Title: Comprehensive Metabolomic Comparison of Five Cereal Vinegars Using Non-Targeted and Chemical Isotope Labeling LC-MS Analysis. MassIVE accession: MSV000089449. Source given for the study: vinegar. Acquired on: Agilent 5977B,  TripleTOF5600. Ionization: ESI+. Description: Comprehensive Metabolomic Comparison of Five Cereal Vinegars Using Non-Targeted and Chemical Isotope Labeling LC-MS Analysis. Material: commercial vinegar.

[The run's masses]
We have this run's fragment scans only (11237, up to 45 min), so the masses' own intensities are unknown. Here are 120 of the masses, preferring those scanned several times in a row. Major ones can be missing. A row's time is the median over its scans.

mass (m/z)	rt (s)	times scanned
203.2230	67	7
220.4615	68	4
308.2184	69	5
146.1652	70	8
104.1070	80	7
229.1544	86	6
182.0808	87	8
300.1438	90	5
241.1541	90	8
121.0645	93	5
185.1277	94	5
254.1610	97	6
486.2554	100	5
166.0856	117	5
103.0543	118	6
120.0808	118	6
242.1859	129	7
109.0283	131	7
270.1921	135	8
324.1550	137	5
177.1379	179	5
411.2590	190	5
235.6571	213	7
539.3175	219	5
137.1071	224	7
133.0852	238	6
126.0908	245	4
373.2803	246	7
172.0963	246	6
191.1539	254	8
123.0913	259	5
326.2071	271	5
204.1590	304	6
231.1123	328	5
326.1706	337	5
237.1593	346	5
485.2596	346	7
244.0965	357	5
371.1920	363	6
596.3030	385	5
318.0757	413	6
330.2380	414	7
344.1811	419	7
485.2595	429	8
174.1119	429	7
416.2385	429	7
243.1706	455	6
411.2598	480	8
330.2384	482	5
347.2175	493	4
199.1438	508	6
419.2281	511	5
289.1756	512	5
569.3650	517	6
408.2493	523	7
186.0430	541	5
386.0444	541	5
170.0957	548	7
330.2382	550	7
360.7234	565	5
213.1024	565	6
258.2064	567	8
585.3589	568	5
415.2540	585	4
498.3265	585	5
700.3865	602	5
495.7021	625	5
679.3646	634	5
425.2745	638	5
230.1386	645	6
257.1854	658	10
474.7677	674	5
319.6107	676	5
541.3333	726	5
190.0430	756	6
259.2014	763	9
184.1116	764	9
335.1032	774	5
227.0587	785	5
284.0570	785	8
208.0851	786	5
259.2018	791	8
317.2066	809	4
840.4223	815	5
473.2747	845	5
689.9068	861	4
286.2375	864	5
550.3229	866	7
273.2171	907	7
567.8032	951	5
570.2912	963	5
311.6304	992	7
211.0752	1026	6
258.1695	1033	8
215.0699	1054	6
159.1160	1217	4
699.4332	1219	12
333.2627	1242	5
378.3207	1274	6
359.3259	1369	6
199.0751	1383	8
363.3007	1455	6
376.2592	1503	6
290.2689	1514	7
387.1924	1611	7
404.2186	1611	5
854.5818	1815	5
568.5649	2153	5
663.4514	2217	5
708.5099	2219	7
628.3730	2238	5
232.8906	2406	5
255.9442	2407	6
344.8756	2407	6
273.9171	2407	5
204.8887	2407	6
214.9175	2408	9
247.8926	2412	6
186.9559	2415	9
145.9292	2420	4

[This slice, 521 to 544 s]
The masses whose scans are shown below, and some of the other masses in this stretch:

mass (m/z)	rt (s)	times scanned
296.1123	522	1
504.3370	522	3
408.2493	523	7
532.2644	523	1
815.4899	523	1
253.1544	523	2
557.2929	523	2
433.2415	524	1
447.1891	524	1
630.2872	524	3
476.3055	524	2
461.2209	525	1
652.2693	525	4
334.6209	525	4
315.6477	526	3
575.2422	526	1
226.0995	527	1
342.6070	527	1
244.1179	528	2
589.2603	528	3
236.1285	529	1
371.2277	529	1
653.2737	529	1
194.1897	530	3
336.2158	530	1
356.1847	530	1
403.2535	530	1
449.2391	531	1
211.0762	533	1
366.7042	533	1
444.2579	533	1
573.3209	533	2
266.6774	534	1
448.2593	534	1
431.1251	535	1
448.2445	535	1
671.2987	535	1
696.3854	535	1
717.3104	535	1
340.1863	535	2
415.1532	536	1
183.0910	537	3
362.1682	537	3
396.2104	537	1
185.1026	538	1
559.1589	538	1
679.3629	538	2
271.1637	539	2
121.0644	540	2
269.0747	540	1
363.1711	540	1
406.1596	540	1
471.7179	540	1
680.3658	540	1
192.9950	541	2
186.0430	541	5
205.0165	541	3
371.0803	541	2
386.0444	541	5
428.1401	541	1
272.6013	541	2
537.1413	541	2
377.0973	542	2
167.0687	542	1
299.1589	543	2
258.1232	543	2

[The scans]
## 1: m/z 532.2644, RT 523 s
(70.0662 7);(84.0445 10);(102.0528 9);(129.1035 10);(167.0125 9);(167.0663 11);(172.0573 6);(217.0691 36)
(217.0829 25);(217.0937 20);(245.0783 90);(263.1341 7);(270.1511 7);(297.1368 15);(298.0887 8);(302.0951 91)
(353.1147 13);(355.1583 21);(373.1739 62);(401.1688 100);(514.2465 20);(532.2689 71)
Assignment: Fragments with one fitting formula: 129.1035 C6H13N2O+, 84.0445 C4H6NO+, 70.0662 C4H8N+.

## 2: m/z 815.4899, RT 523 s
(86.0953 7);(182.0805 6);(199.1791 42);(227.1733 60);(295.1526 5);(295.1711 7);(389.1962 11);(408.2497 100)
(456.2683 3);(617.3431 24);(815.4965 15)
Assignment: C42H67N6O10+; most likely C21H33N3O5 as [2M+H]+. No structure assigned. Another ion of the same compound would help confirm this. Estimated probability 0.77.
Peak formulas, by exact mass: 408.2497: C21H34N3O5+; 617.3431: C33H49N2O9+; 815.4965: C42H67N6O10+ (precursor)

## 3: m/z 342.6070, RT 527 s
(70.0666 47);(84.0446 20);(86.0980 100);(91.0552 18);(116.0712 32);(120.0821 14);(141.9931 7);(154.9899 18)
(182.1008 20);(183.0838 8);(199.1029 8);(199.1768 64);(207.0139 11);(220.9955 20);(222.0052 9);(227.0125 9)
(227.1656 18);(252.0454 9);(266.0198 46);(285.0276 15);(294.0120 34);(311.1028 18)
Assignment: Fragments with one fitting formula: 116.0712 C5H10NO2+, 91.0552 C7H7+, 84.0446 C4H6NO+. Possible markers: 91.0552 (benzyl or tropylium), 84.0446 (glutamate or glutamine fragment).

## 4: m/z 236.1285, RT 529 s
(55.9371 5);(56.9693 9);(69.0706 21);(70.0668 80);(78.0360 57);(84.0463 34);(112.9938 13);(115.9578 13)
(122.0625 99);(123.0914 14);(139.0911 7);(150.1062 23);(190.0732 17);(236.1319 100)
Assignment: Fragments with one fitting formula: 69.0706 C5H9+.

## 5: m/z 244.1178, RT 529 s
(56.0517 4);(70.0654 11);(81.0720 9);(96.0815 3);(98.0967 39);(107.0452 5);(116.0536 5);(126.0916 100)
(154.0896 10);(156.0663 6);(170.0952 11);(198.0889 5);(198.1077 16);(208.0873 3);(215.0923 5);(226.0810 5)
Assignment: C11H18NO5+; most likely C11H17NO5 as [M+H]+. No structure assigned. Estimated probability 0.95.
Ranked candidates for C11H17NO5 [M+H]+: CC(OC(=O)CN1CCCCCC1=O)C(=O)O (in silico): 0.07; (2-oxoazepan-1-yl)methyl (E)-4,4-dihydroxybut-2-enoate, O=C(C=CC(O)O)OCN1CCCCCC1=O: 0.03; other: 0.90
Peak formulas, by exact mass: 70.0654: C4H8N+; 98.0967: C6H12N+; 126.0916: C7H12NO+; 156.0663: C7H10NO3+ (loss of C4H8O2); 215.0923: C10H15O5+ (loss of CH3N)

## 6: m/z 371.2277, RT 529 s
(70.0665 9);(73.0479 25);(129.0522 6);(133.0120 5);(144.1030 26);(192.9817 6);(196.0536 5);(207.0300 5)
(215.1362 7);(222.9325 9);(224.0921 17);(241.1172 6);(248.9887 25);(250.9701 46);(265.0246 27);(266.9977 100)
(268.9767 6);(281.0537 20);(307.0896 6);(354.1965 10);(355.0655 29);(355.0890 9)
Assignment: Likely siloxane background ion. Estimated probability 0.95.

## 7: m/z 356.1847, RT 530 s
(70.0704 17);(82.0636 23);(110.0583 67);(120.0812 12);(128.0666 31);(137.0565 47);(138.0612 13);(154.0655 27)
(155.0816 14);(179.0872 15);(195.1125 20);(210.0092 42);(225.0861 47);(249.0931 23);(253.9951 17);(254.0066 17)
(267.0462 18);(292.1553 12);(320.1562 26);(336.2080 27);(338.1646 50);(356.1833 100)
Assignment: Fragments with one fitting formula: 120.0812 C8H10N+. Possible markers: 120.0812 (phenylalanine immonium).

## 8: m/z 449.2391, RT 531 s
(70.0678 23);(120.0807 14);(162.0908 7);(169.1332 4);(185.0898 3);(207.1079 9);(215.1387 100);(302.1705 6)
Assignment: C22H33N4O6+; most likely C22H32N4O6 as [M+H]+. No structure assigned. Estimated probability 0.96. Likely class: Polypeptides.
Ranked candidates for C22H32N4O6 [M+H]+: CC(C)C(NC(=O)C1CCCN1C(=O)C(CO)NC(=O)C(N)Cc1ccccc1)C(=O)O (in silico): 0.17; CC(C)C(NC(=O)C1CCCN1C(=O)C(Cc1ccccc1)NC(=O)C(N)CO)C(=O)O (in silico): 0.03; other: 0.80
Peak formulas, by exact mass: 120.0807: C8H10N+; 162.0908: C10H12NO+; 169.1332: C9H17N2O+; 207.1079: C6H15N4O4+; 215.1387: C10H19N2O3+; 302.1705: C13H24N3O5+

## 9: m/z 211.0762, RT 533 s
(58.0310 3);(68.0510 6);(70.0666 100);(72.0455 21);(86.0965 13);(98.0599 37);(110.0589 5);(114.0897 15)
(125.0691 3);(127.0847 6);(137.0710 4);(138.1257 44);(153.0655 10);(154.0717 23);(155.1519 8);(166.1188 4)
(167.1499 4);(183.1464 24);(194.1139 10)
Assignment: Fragments with one fitting formula: 86.0965 C5H12N+, 72.0455 C3H6NO+.

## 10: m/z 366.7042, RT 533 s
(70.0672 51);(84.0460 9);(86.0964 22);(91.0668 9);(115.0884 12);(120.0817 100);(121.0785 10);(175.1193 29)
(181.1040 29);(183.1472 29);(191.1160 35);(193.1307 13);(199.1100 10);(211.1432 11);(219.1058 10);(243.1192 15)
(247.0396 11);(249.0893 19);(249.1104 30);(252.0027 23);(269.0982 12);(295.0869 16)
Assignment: Fragments with one fitting formula: 120.0817 C8H10N+, 86.0964 C5H12N+. Possible markers: 120.0817 (phenylalanine immonium), 86.0964 (leucine or isoleucine immonium).

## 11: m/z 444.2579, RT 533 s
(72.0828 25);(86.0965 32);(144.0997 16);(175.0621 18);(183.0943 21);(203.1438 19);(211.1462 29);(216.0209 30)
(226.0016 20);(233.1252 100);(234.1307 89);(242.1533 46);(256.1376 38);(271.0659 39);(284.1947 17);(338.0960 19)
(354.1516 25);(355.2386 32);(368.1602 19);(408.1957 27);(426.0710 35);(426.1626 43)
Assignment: Fragments with one fitting formula: 86.0965 C5H12N+. Possible markers: 86.0965 (leucine or isoleucine immonium).

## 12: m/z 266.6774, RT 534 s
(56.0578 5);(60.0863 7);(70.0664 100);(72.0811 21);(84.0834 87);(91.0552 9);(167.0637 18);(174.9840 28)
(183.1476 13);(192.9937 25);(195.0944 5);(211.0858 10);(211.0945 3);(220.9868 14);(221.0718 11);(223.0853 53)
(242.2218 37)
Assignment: No annotation.

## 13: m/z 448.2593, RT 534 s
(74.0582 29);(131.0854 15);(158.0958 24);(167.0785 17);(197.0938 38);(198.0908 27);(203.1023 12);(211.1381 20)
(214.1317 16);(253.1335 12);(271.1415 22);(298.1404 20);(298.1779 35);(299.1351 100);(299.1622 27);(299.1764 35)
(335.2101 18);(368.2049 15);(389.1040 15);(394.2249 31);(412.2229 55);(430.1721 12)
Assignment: Fragments with one fitting formula: 131.0854 C10H11+.

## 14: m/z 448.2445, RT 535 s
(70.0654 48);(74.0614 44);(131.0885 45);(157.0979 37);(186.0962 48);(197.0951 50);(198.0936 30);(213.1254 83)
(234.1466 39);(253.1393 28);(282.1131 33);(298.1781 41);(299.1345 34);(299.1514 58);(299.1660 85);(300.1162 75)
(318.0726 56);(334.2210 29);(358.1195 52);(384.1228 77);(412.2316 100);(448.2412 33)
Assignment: Fragments with one fitting formula: 70.0654 C4H8N+. Possible markers: 70.0654 (proline immonium).

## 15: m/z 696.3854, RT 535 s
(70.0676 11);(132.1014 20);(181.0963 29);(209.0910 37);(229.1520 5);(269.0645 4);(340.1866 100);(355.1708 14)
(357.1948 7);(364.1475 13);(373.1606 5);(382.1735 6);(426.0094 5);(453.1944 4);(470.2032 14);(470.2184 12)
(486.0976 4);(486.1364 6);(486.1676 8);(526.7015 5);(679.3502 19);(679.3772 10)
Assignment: C32H54N7O10+; most likely C16H25N3O5 as [2M+NH4]+. No structure assigned. Another ion of the same compound would help confirm this. Estimated probability 0.73.
Peak formulas, by exact mass: 132.1014: C6H14NO2+; 453.1944: C15H29N6O10+; 470.2184: C15H32N7O10+

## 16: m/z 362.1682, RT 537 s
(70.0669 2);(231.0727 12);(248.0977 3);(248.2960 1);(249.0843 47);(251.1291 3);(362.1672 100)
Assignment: C16H25N3NaO5+; most likely C16H25N3O5 as [M+Na]+. No structure assigned. Estimated probability 0.98.
Ranked candidates for C16H25N3O5 [M+Na]+: CCC(C)C(NC(=O)C1CCCN1C(=O)C1CCC(=O)N1)C(=O)O (in silico): 0.14; CC(C)CC(NC(=O)C1CCCN1C(=O)C1CCC(=O)N1)C(=O)O (in silico): 0.08; other: 0.78
Peak formulas, by exact mass: 249.0843: C10H14N2NaO4+; 251.1291: C14H19O4+; 362.1672: C16H25N3NaO5+ (precursor)

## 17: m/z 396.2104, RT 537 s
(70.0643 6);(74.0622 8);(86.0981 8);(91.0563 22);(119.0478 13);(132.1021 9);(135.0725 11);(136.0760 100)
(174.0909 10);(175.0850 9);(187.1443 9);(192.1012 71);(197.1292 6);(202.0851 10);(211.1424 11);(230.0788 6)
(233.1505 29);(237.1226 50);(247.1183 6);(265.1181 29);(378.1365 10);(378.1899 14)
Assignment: Tentatively Tyr-Leu-Thr, CC(C)CC(NC(=O)C(N)Cc1ccc(O)cc1)C(=O)NC(C(=O)O)C(C)O or a related isomer (C19H29N3O6, [M+H]+). Estimated probability 0.51.
Peak formulas, by exact mass: 70.0643: C4H8N+; 119.0478: C6H5N3+•; 132.1021: C6H14NO2+; 136.0760: C8H10NO+; 174.0909: C11H12NO+; 187.1443: C9H19N2O2+; 192.1012: C11H14NO2+; 197.1292: C10H17N2O2+; 233.1505: C10H21N2O4+; 237.1226: C12H17N2O3+; 247.1183: C11H19O6+; 265.1181: C13H17N2O4+

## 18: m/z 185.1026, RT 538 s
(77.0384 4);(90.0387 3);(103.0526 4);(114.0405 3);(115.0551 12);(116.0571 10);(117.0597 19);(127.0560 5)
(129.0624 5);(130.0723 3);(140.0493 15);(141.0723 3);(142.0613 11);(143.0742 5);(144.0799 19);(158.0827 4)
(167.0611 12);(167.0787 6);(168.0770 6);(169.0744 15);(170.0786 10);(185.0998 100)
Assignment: Neutral losses: NH3 to 168.0770.

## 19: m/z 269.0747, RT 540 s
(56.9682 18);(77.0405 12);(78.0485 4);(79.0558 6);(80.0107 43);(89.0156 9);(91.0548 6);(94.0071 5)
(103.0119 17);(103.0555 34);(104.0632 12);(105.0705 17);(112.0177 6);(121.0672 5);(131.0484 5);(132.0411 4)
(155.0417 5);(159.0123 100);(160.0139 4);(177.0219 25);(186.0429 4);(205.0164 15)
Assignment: Fragments with one fitting formula: 105.0705 C8H9+, 103.0555 C8H7+, 91.0548 C7H7+.

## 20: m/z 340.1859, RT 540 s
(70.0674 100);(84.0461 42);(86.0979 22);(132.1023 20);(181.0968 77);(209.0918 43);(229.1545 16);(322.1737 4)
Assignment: Comes out with scan 16, and together they fit one molecule, C16H25N3O5, as [M+Na]+ there and [M+H]+ here. So this ion is probably C16H26N3O5+.

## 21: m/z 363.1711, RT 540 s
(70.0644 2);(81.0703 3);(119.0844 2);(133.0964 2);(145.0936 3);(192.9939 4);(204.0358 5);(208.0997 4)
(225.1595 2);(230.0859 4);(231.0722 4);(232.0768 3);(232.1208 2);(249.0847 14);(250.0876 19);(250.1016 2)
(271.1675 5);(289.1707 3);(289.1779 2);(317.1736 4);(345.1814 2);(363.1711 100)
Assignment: Composition C16H25N3NaO5+; not identified further. The selected precursor is its M+1 isotope peak.

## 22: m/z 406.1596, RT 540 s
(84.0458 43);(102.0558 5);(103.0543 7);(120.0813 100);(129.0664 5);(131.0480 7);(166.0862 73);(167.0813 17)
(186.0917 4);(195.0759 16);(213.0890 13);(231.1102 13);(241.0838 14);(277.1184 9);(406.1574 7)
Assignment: Composition C19H24N3O7+; not identified further. Estimated probability 1.00.
Peak formulas, by exact mass: 102.0558: C4H8NO2+; 103.0543: C8H7+; 120.0813: C8H10N+; 129.0664: C5H9N2O2+; 166.0862: C9H12NO2+; 167.0813: C8H11N2O2+; 195.0759: C9H11N2O3+; 213.0890: C12H11N3O+•; 241.0838: C10H13N2O5+; 277.1184: C14H17N2O4+; 406.1574: C19H24N3O7+ (precursor)

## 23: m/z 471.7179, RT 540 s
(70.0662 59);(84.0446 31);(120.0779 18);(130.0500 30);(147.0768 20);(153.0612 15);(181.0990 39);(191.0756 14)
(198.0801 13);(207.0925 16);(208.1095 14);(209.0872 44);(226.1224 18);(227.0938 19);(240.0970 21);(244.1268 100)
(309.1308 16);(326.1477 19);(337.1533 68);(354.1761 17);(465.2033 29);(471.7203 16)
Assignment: Fragments with one fitting formula: 130.0500 C5H8NO3+, 84.0446 C4H6NO+, 70.0662 C4H8N+. Possible markers: 84.0446 (glutamate or glutamine fragment), 70.0662 (proline immonium).

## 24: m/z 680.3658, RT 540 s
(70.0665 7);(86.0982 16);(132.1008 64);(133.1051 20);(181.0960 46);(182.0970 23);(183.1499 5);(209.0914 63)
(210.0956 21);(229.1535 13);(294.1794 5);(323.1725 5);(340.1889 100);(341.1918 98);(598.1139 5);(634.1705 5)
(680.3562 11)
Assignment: Best ion formula, uncertain: C32H51N6O10+. The selected precursor is its M+1 isotope peak. Estimated probability 0.83.

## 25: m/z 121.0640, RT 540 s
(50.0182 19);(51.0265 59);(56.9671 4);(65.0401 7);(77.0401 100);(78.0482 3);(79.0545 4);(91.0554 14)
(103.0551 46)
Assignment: Composition C8H9O+; not identified further. Possibly formed in the source. Much of the strong signal is not assigned to this ion.

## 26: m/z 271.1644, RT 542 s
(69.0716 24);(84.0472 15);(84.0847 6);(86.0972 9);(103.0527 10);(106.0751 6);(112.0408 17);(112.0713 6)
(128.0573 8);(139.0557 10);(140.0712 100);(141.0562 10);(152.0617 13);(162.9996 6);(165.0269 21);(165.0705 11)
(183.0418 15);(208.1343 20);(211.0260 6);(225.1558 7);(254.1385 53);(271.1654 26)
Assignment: Ranked ion formulas (unconfirmed): C13H23N2O4+ 0.93. The first would be C13H22N2O4 as [M+H]+. If C13H23N2O4+: assigned ions: 254.1385 C13H20NO4+, 208.1343 C12H18NO2+, 140.0712 C7H10NO2+, 86.0972 C5H12N+. Neutral losses: NH3 to 254.1385.

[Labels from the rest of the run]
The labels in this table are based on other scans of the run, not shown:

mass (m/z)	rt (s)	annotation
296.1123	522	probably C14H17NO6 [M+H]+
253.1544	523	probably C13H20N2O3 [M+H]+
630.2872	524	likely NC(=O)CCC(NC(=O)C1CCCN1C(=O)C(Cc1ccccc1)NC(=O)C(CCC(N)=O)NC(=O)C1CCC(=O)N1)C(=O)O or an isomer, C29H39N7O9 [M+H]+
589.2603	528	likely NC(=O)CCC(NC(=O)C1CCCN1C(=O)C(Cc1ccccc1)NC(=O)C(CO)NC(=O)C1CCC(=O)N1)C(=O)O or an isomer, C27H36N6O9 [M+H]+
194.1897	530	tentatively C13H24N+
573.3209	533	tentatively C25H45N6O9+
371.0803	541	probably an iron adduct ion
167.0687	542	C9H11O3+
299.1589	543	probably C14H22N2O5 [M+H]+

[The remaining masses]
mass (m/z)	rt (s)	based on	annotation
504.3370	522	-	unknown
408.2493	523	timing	probably [M+H]+ of the molecule that gives 815.4899 (C21H33N3O5)
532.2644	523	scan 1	unknown
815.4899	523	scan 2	probably C21H33N3O5 [2M+H]+
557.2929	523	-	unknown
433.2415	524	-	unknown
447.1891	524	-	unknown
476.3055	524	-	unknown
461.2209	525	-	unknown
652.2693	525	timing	probably [M+Na]+ of the molecule that gives 630.2872 (C29H39N7O9)
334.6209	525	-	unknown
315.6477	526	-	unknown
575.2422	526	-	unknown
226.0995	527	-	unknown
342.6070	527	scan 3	unknown
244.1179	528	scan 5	probably C11H17NO5 [M+H]+
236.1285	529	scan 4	unknown
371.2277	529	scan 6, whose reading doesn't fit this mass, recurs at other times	unknown (perhaps background, or a peak's tail)
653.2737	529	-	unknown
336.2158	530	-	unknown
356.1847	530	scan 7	unknown
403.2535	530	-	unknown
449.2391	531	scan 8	probably C22H32N4O6 [M+H]+
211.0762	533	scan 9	unknown
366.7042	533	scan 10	unknown
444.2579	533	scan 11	unknown
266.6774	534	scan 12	unknown
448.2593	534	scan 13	unknown
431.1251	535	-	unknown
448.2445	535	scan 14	unknown
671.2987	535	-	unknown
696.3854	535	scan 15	probably C16H25N3O5 [2M+NH4]+
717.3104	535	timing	probably [2M+K]+ of the molecule that gives 696.3854 (C16H25N3O5)
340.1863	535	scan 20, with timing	probably [M+H]+ of the molecule that gives 362.1682 (C16H25N3O5)
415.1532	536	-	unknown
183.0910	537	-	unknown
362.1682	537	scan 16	probably C16H25N3O5 [M+Na]+
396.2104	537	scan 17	tentatively Tyr-Leu-Thr or an isomer, C19H29N3O6 [M+H]+
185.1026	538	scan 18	unknown
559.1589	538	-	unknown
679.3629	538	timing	probably [2M+H]+ of the molecule that gives 362.1682 (C16H25N3O5)
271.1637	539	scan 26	unknown
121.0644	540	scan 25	probably C8H9O+ (the spectrum may be mixed)
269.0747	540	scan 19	unknown
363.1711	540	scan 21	perhaps an isotope peak of C16H25N3NaO5+
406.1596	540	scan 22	C19H24N3O7+
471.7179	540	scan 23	unknown
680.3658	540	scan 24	perhaps an isotope peak of C32H51N6O10+
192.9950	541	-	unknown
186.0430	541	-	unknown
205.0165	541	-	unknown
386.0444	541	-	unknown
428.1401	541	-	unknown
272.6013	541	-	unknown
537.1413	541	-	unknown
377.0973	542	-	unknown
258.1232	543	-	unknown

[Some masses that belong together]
- At 523 s, 2 masses probably come from one molecule, C21H33N3O5: 815.4899 [2M+H]+ and 408.2493 [M+H]+.
- At 524 s, 2 masses probably come from one molecule, likely NC(=O)CCC(NC(=O)C1CCCN1C(=O)C(Cc1ccccc1)NC(=O)C(CCC(N)=O)NC(=O)C1CCC(=O)N1)C(=O)O or an isomer (C29H39N7O9): 630.2872 [M+H]+ and 652.2693 [M+Na]+.
- At 535 s, 2 masses probably come from one molecule, C16H25N3O5: 696.3854 [2M+NH4]+ and 717.3104 [2M+K]+.
- At 537 s, 3 masses probably come from one molecule, C16H25N3O5: 362.1682 [M+Na]+, 340.1863 [M+H]+ and 679.3629 [2M+H]+.